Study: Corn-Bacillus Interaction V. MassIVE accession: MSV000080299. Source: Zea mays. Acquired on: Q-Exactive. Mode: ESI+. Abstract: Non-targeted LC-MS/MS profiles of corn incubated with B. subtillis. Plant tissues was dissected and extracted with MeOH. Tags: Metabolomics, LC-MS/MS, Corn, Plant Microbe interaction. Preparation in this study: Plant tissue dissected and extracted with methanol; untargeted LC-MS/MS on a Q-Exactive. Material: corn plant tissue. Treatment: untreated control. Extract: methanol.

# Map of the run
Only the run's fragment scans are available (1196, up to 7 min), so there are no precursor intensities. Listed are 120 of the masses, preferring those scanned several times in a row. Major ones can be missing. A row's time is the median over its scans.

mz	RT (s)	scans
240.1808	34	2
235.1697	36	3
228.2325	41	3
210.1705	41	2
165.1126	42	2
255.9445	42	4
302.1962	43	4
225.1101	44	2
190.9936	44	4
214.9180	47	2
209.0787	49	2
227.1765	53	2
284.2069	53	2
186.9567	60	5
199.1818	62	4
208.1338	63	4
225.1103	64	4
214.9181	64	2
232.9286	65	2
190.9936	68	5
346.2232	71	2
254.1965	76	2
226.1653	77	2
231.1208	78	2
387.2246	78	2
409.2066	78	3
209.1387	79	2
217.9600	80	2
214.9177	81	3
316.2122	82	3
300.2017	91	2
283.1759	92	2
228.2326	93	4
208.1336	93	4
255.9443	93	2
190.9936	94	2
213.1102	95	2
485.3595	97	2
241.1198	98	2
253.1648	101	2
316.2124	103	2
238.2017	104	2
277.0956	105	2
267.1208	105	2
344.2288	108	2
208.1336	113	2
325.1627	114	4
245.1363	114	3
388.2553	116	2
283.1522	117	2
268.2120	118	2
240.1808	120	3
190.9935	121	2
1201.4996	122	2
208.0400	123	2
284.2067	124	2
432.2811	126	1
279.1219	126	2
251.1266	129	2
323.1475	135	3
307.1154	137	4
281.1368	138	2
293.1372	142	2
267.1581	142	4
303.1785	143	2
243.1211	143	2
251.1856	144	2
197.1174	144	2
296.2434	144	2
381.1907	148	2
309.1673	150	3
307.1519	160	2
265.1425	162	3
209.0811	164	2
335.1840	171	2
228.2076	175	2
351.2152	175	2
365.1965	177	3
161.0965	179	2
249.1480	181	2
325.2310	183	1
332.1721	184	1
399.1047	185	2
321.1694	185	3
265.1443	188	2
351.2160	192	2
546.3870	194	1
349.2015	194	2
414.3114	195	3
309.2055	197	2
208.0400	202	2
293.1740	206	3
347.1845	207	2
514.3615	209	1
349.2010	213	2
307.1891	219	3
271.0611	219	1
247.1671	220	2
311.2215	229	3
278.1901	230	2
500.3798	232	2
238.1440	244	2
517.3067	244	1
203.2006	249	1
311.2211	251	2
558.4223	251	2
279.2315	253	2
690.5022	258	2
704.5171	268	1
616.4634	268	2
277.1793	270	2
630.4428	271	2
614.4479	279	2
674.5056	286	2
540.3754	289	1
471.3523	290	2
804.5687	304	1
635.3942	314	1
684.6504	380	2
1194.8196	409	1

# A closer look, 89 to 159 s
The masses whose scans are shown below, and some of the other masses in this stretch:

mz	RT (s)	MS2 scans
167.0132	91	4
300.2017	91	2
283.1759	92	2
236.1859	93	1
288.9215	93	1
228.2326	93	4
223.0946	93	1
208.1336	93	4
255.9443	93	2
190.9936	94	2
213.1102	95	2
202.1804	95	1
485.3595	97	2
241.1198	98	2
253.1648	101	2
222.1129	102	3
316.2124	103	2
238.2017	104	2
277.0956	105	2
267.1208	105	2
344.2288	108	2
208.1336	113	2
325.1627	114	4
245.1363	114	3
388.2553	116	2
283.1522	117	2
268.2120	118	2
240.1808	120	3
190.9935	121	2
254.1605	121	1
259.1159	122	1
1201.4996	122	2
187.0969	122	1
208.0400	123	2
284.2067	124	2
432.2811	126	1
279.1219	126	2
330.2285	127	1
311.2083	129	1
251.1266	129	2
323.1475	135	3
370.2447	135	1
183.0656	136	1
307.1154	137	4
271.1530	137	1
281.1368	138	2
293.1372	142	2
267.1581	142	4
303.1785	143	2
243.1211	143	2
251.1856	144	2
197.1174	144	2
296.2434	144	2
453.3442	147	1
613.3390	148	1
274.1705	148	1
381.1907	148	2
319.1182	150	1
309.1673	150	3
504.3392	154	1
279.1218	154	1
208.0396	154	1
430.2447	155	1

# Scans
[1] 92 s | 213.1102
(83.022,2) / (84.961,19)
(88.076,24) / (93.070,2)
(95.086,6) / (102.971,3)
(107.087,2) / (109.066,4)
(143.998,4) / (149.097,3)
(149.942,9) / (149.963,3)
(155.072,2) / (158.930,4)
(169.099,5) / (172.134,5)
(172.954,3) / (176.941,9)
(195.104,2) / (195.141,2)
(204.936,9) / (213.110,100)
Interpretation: By mass alone: 88.076 C4H10NO+.

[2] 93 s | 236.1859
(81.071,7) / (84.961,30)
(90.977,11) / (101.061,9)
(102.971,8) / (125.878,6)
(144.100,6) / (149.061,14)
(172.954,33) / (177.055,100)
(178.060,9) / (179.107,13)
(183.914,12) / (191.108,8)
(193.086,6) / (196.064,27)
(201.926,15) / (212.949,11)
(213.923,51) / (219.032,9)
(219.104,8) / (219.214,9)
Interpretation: Tentative composition C11H26NO4+. This ion alone may not settle the call. Some main peaks are unassigned, so the spectrum may be mixed.

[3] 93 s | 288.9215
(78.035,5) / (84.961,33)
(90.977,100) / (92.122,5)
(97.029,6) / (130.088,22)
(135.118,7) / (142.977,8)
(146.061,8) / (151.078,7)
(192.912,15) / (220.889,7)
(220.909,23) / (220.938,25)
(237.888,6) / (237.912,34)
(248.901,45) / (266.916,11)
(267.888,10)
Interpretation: Likely inorganic or metal-containing ion.

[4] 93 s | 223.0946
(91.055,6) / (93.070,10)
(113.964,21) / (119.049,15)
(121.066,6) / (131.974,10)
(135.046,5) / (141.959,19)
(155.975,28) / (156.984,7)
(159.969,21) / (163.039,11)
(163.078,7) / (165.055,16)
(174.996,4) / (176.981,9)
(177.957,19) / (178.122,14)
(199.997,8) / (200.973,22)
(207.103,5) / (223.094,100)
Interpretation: Tentative composition C10H16NaO4+. A better scan would help confirm this.

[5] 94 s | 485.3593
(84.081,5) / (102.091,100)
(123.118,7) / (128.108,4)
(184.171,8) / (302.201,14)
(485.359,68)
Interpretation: [M+H]+ of C26H48N2O6; best candidate, uncertain: CC1(C)CC(OC(=O)CCC(=O)OC2CC(C)(C)N(CCO)C(C)(C)C2)CC(C)(C)N1CCO. A better scan would help confirm this.
Peak formulas, by exact mass:
- 84.081 = C5H10N+
- 102.091 = C5H12NO+
- 123.118 = C9H15+
- 128.108 = C7H14NO+
- 485.359 = C26H49N2O6+ (precursor)
Candidates for C26H48N2O6 [M+H]+, with the chance of each:
- CC1(C)CC(OC(=O)CCC(=O)OC2CC(C)(C)N(CCO)C(C)(C)C2)CC(C)(C)N1CCO, p=60%
- CCON1C(C)(C)CC(OC(=O)CCC(=O)OC2CC(C)(C)N(OCC)C(C)(C)C2)CC1(C)C, p=4%
- not listed, p=36%

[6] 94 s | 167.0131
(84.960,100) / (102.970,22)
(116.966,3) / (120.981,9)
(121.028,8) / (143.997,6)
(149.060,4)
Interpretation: Likely inorganic or metal-containing ion.

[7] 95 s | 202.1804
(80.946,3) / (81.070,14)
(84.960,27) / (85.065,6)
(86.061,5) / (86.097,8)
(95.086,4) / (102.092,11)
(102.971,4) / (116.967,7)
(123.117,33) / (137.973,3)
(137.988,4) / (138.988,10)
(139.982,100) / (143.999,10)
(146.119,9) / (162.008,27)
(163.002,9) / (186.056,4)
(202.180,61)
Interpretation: Composition C11H24NO2+; not identified further. Some main peaks are unassigned, so the spectrum may be mixed.

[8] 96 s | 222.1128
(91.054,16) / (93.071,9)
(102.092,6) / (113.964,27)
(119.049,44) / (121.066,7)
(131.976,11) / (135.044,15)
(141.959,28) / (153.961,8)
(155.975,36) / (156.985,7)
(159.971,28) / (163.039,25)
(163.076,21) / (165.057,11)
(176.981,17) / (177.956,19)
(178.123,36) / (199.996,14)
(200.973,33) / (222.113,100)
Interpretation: Composition C12H16NO3+; not identified further.

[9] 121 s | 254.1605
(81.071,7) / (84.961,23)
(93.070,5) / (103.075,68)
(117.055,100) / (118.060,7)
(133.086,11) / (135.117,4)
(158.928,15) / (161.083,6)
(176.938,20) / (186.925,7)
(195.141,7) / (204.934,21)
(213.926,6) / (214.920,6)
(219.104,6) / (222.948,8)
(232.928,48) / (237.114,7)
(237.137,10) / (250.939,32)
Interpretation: Ion C10H24NO6+, likely [M+NH4]+ of C10H20O6; structure open.
Peak formulas, by exact mass:
- 81.071 = C6H9+
- 93.070 = C7H9+
- 103.075 = C5H11O2+
- 117.055 = C5H9O3+
- 133.086 = C6H13O3+
Candidates for C10H20O6 [M+NH4]+, with the chance of each:
- methyl 2-[2-[2-(2-methoxyethoxy)ethoxy]ethoxy]acetate, COCCOCCOCCOCC(=O)OC, p=12%
- 2-methoxyethyl 2-[2-(2-methoxyethoxy)ethoxy]acetate, COCCOCCOCC(=O)OCCOC, p=6%
- 3-[2-[2-(2-methoxyethoxy)ethoxy]ethoxy]propanoic acid, COCCOCCOCCOCCC(=O)O, p=3%
- not listed, p=79%

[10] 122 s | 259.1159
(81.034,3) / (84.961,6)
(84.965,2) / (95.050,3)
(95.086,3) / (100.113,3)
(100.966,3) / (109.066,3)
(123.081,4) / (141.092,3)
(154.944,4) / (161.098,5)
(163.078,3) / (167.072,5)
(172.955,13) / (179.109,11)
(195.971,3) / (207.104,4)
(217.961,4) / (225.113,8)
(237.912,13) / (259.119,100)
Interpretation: Comes out with scan 9, and together they fit one molecule, C10H20O6, as [M+NH4]+ there and [M+Na]+ here. So this ion is probably C10H20NaO6+.

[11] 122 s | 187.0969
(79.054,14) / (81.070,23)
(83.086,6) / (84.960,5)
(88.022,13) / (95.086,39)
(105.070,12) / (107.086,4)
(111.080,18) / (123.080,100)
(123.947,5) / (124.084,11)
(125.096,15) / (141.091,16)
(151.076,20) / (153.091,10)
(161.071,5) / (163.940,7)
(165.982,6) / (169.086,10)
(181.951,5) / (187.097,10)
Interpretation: Composition C9H15O4+; not identified further.
Peak formulas, by exact mass:
- 79.054 = C6H7+
- 81.070 = C6H9+
- 83.086 = C6H11+
- 95.086 = C7H11+
- 105.070 = C8H9+
- 107.086 = C8H11+
- 111.080 = C7H11O+
- 123.080 = C8H11O+
- 125.096 = C8H13O+
- 141.091 = C8H13O2+
- 151.076 = C9H11O2+
- 169.086 = C9H13O3+
- 187.097 = C9H15O4+ (precursor)

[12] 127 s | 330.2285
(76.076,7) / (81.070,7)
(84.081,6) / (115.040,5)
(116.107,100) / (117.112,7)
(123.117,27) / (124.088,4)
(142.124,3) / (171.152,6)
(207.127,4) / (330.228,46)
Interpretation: Ion C17H32NO5+, likely [M+H]+ of C17H31NO5; structure open.
Peak formulas, by exact mass:
- 76.076 = C3H10NO+
- 81.070 = C6H9+
- 84.081 = C5H10N+
- 116.107 = C6H14NO+
- 123.117 = C9H15+
- 330.228 = C17H32NO5+ (precursor)
Candidates for C17H31NO5 [M+H]+, with the chance of each:
- COCCN1C(C)(C)CC(OC(=O)CCCC(=O)O)CC1(C)C (in silico), p=9%
- COCCN1C(C)(C)CC(OC(=O)CCC(=O)OC)CC1(C)C (in silico), p=6%
- not listed, p=85%

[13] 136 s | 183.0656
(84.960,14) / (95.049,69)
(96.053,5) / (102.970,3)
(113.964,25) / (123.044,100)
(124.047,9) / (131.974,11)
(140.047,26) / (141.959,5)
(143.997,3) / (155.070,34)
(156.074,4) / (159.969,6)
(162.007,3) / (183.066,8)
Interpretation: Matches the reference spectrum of Syringaldehyde. Formula C9H10O4, ion [M+H]+, structure COc1cc(C=O)cc(OC)c1O.
Peak formulas, by exact mass:
- 95.049 = C6H7O+
- 123.044 = C7H7O2+
- 140.047 = C7H8O3+•
- 155.070 = C8H11O3+
- 183.066 = C9H11O4+ (precursor)

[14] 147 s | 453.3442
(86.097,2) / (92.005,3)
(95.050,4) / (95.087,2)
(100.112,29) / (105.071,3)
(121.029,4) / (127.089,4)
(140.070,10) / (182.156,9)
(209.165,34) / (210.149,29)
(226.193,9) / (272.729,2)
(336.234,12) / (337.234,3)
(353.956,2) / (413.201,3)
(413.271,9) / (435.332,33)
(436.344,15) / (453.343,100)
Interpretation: Composition C24H45N4O4+; not identified further. Class: Lactams.
Peak formulas, by exact mass:
- 86.097 = C5H12N+
- 95.050 = C6H7O+
- 100.112 = C6H14N+
- 105.071 = C8H9+
- 121.029 = C7H5O2+
- 140.070 = C7H10NO2+
- 209.165 = C12H21N2O+
- 210.149 = C12H20NO2+
- 435.332 = C24H43N4O3+
- 453.343 = C24H45N4O4+ (precursor)

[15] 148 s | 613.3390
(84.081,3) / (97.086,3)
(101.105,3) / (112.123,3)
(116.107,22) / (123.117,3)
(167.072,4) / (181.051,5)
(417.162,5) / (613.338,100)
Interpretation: By mass alone: 123.117 C9H15+, 116.107 C6H14NO+, 84.081 C5H10N+. Commonly read as 84.081 (lysine or pipecolate immonium), though other structures fit.

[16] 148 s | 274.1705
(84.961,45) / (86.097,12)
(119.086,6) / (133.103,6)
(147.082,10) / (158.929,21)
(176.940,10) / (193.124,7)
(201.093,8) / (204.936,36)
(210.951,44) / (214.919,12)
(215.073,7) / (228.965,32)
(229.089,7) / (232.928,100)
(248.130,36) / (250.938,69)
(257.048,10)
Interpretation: By mass alone: 86.097 C5H12N+.

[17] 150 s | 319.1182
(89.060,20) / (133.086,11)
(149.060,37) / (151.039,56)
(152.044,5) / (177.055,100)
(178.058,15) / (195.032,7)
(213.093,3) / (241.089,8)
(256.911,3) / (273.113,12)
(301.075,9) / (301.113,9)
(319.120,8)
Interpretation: Ion C17H19O6+, likely [M+H]+ of C17H18O6; structure open.
Peak formulas, by exact mass:
- 89.060 = C4H9O2+
- 133.086 = C6H13O3+
- 149.060 = C9H9O2+
- 151.039 = C8H7O3+
- 177.055 = C10H9O3+
- 273.113 = C16H17O4+
- 319.120 = C17H19O6+ (precursor)
Candidates for C17H18O6 [M+H]+, with the chance of each:
- COc1cc(C(=O)C(CO)c2ccc(O)c(OC)c2)ccc1O, p=41%
- Erone, COc1cc(C(=O)C(CO)Oc2ccccc2OC)ccc1O, p=18%
- COc1ccc(C(=O)C(O)Cc2ccc(O)c(OC)c2)c(O)c1, p=7%
- COc1ccc(O)c(C(=O)C(CO)c2ccc(OC)c(O)c2)c1, p=4%
- not listed, p=30%

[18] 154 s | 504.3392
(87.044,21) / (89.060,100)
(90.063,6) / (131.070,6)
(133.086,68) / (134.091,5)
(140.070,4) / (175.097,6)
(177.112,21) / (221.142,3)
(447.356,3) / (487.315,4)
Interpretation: [M+NH4]+ of C22H46O11; best candidate, uncertain: CCOCCOCCOCCOCCOCCOCCOCCOCCOCCOCCO. Class: Organooxygen compounds.
Peak formulas, by exact mass:
- 87.044 = C4H7O2+
- 89.060 = C4H9O2+
- 131.070 = C6H11O3+
- 133.086 = C6H13O3+
- 175.097 = C8H15O4+
- 177.112 = C8H17O4+
Candidates for C22H46O11 [M+NH4]+, with the chance of each:
- CCOCCOCCOCCOCCOCCOCCOCCOCCOCCOCCO, p=62%
- OCCOCCOCCOCCOCCCCOCCOCCOCCOCCOCCO, p=3%
- not listed, p=35%

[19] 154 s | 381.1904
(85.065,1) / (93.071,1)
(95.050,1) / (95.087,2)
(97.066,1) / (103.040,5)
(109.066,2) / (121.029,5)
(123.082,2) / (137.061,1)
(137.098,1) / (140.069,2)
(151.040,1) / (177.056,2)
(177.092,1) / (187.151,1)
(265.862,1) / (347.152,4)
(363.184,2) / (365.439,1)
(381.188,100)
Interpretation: By mass alone: 103.040 C4H7O3+, 97.066 C6H9O+, 95.050 C6H7O+, 85.065 C5H9O+.

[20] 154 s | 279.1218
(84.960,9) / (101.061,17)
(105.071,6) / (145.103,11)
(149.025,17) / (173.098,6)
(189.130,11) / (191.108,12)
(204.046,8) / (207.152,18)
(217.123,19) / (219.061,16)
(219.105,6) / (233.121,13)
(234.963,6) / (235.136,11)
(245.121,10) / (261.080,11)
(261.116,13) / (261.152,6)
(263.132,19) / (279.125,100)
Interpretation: Composition C15H19O5+; not identified further. A better scan would help confirm this.

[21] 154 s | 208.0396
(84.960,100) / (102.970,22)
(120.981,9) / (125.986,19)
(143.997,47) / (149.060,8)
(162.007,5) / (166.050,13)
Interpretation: Reads as calcium adduct ion (CaC7H10N3O2+).

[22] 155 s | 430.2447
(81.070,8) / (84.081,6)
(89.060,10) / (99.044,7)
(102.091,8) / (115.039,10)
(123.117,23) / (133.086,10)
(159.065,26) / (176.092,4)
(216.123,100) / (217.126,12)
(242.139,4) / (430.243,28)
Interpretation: Likely COC(=O)CCC(=O)OCCN1C(C)(C)CC(OC(=O)CCC(=O)OC)CC1(C)C (C21H35NO8, [M+H]+).
Peak formulas, by exact mass:
- 81.070 = C6H9+
- 84.081 = C5H10N+ tetrahydropyridinium (piperidine type)
- 89.060 = C4H9O2+ (piece *CCC(=O)OC)
- 99.044 = C5H7O2+
- 102.091 = C5H12NO+
- 115.039 = C5H7O3+ (piece *C(=O)CCC(=O)OC)
- 123.117 = C9H15+
- 133.086 = C6H13O3+
- 159.065 = C7H11O4+ (piece *CCOC(=O)CCC(=O)OC)
- 216.123 = C10H18NO4+
- 430.243 = C21H36NO8+ (precursor)
Candidates for C21H35NO8 [M+H]+, with the chance of each:
- COC(=O)CCC(=O)OCCN1C(C)(C)CC(OC(=O)CCC(=O)OC)CC1(C)C, p=78%
- not listed, p=22%

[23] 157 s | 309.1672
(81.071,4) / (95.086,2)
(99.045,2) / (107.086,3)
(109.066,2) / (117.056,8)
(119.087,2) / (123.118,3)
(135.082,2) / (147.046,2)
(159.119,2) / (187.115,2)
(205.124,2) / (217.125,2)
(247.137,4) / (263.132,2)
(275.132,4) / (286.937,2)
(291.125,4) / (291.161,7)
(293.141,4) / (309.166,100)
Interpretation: By mass alone: 107.086 C8H11+, 99.045 C5H7O2+, 95.086 C7H11+, 81.071 C6H9+.

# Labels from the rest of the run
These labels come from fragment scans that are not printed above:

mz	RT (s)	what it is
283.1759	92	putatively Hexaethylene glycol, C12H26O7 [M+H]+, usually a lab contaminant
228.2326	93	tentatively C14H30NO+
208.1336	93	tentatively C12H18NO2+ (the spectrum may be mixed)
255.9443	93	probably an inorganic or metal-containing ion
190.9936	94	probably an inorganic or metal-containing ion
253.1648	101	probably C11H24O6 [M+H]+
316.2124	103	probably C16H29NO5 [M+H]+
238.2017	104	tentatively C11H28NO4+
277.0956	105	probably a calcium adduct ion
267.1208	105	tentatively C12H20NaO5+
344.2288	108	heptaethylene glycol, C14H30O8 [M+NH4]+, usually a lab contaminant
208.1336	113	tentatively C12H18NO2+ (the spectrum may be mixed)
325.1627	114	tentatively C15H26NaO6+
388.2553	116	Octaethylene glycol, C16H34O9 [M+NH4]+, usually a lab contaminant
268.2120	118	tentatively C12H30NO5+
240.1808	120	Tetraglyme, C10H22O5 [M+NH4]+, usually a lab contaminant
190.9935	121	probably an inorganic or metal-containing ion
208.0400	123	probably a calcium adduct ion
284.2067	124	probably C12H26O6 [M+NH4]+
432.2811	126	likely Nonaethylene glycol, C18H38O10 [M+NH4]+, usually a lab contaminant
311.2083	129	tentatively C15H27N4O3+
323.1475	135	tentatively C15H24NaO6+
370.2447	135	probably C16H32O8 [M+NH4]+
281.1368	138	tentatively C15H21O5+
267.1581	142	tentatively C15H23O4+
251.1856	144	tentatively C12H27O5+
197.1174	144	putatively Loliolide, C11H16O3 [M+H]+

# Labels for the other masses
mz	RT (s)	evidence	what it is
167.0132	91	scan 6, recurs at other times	probably an inorganic or metal-containing ion (perhaps background, or a peak's tail)
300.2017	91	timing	probably [M+NH4]+ of the molecule that gives 283.1759 (putatively Hexaethylene glycol), usually a lab contaminant
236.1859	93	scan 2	tentatively C11H26NO4+ (the spectrum may be mixed)
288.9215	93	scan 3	probably an inorganic or metal-containing ion
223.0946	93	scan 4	tentatively C10H16NaO4+
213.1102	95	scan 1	unassigned
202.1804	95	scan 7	probably C11H24NO2+ (the spectrum may be mixed)
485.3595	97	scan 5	tentatively CC1(C)CC(OC(=O)CCC(=O)OC2CC(C)(C)N(CCO)C(C)(C)C2)CC(C)(C)N1CCO, C26H48N2O6 [M+H]+, usually a lab contaminant
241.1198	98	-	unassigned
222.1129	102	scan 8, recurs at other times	probably C12H16NO3+ (perhaps background, or a peak's tail)
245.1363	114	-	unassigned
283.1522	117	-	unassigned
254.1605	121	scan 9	probably C10H20O6 [M+NH4]+
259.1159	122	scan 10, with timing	probably [M+Na]+ of the molecule that gives 254.1605 (C10H20O6)
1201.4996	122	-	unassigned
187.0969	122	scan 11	C9H15O4+
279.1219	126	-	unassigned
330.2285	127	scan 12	probably C17H31NO5 [M+H]+
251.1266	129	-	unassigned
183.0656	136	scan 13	putatively Syringaldehyde, C9H10O4 [M+H]+
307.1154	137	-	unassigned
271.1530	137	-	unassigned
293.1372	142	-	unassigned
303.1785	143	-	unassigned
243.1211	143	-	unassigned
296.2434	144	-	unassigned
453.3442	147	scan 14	C24H45N4O4+
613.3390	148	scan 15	unassigned
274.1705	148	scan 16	unassigned
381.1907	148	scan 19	unassigned
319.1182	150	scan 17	probably C17H18O6 [M+H]+
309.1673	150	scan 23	unassigned
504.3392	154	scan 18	tentatively CCOCCOCCOCCOCCOCCOCCOCCOCCOCCOCCO, C22H46O11 [M+NH4]+, usually a lab contaminant
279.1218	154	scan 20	probably C15H19O5+
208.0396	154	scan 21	probably a calcium adduct ion
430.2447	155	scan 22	likely COC(=O)CCC(=O)OCCN1C(C)(C)CC(OC(=O)CCC(=O)OC)CC1(C)C, C21H35NO8 [M+H]+, usually a lab contaminant

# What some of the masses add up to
- At 92 s, 2 masses probably come from one molecule, putatively Hexaethylene glycol (C12H26O7), usually a lab contaminant: 283.1759 [M+H]+ and 300.2017 [M+NH4]+.
- At 121 s, 2 masses probably come from one molecule, C10H20O6: 254.1605 [M+NH4]+ and 259.1159 [M+Na]+.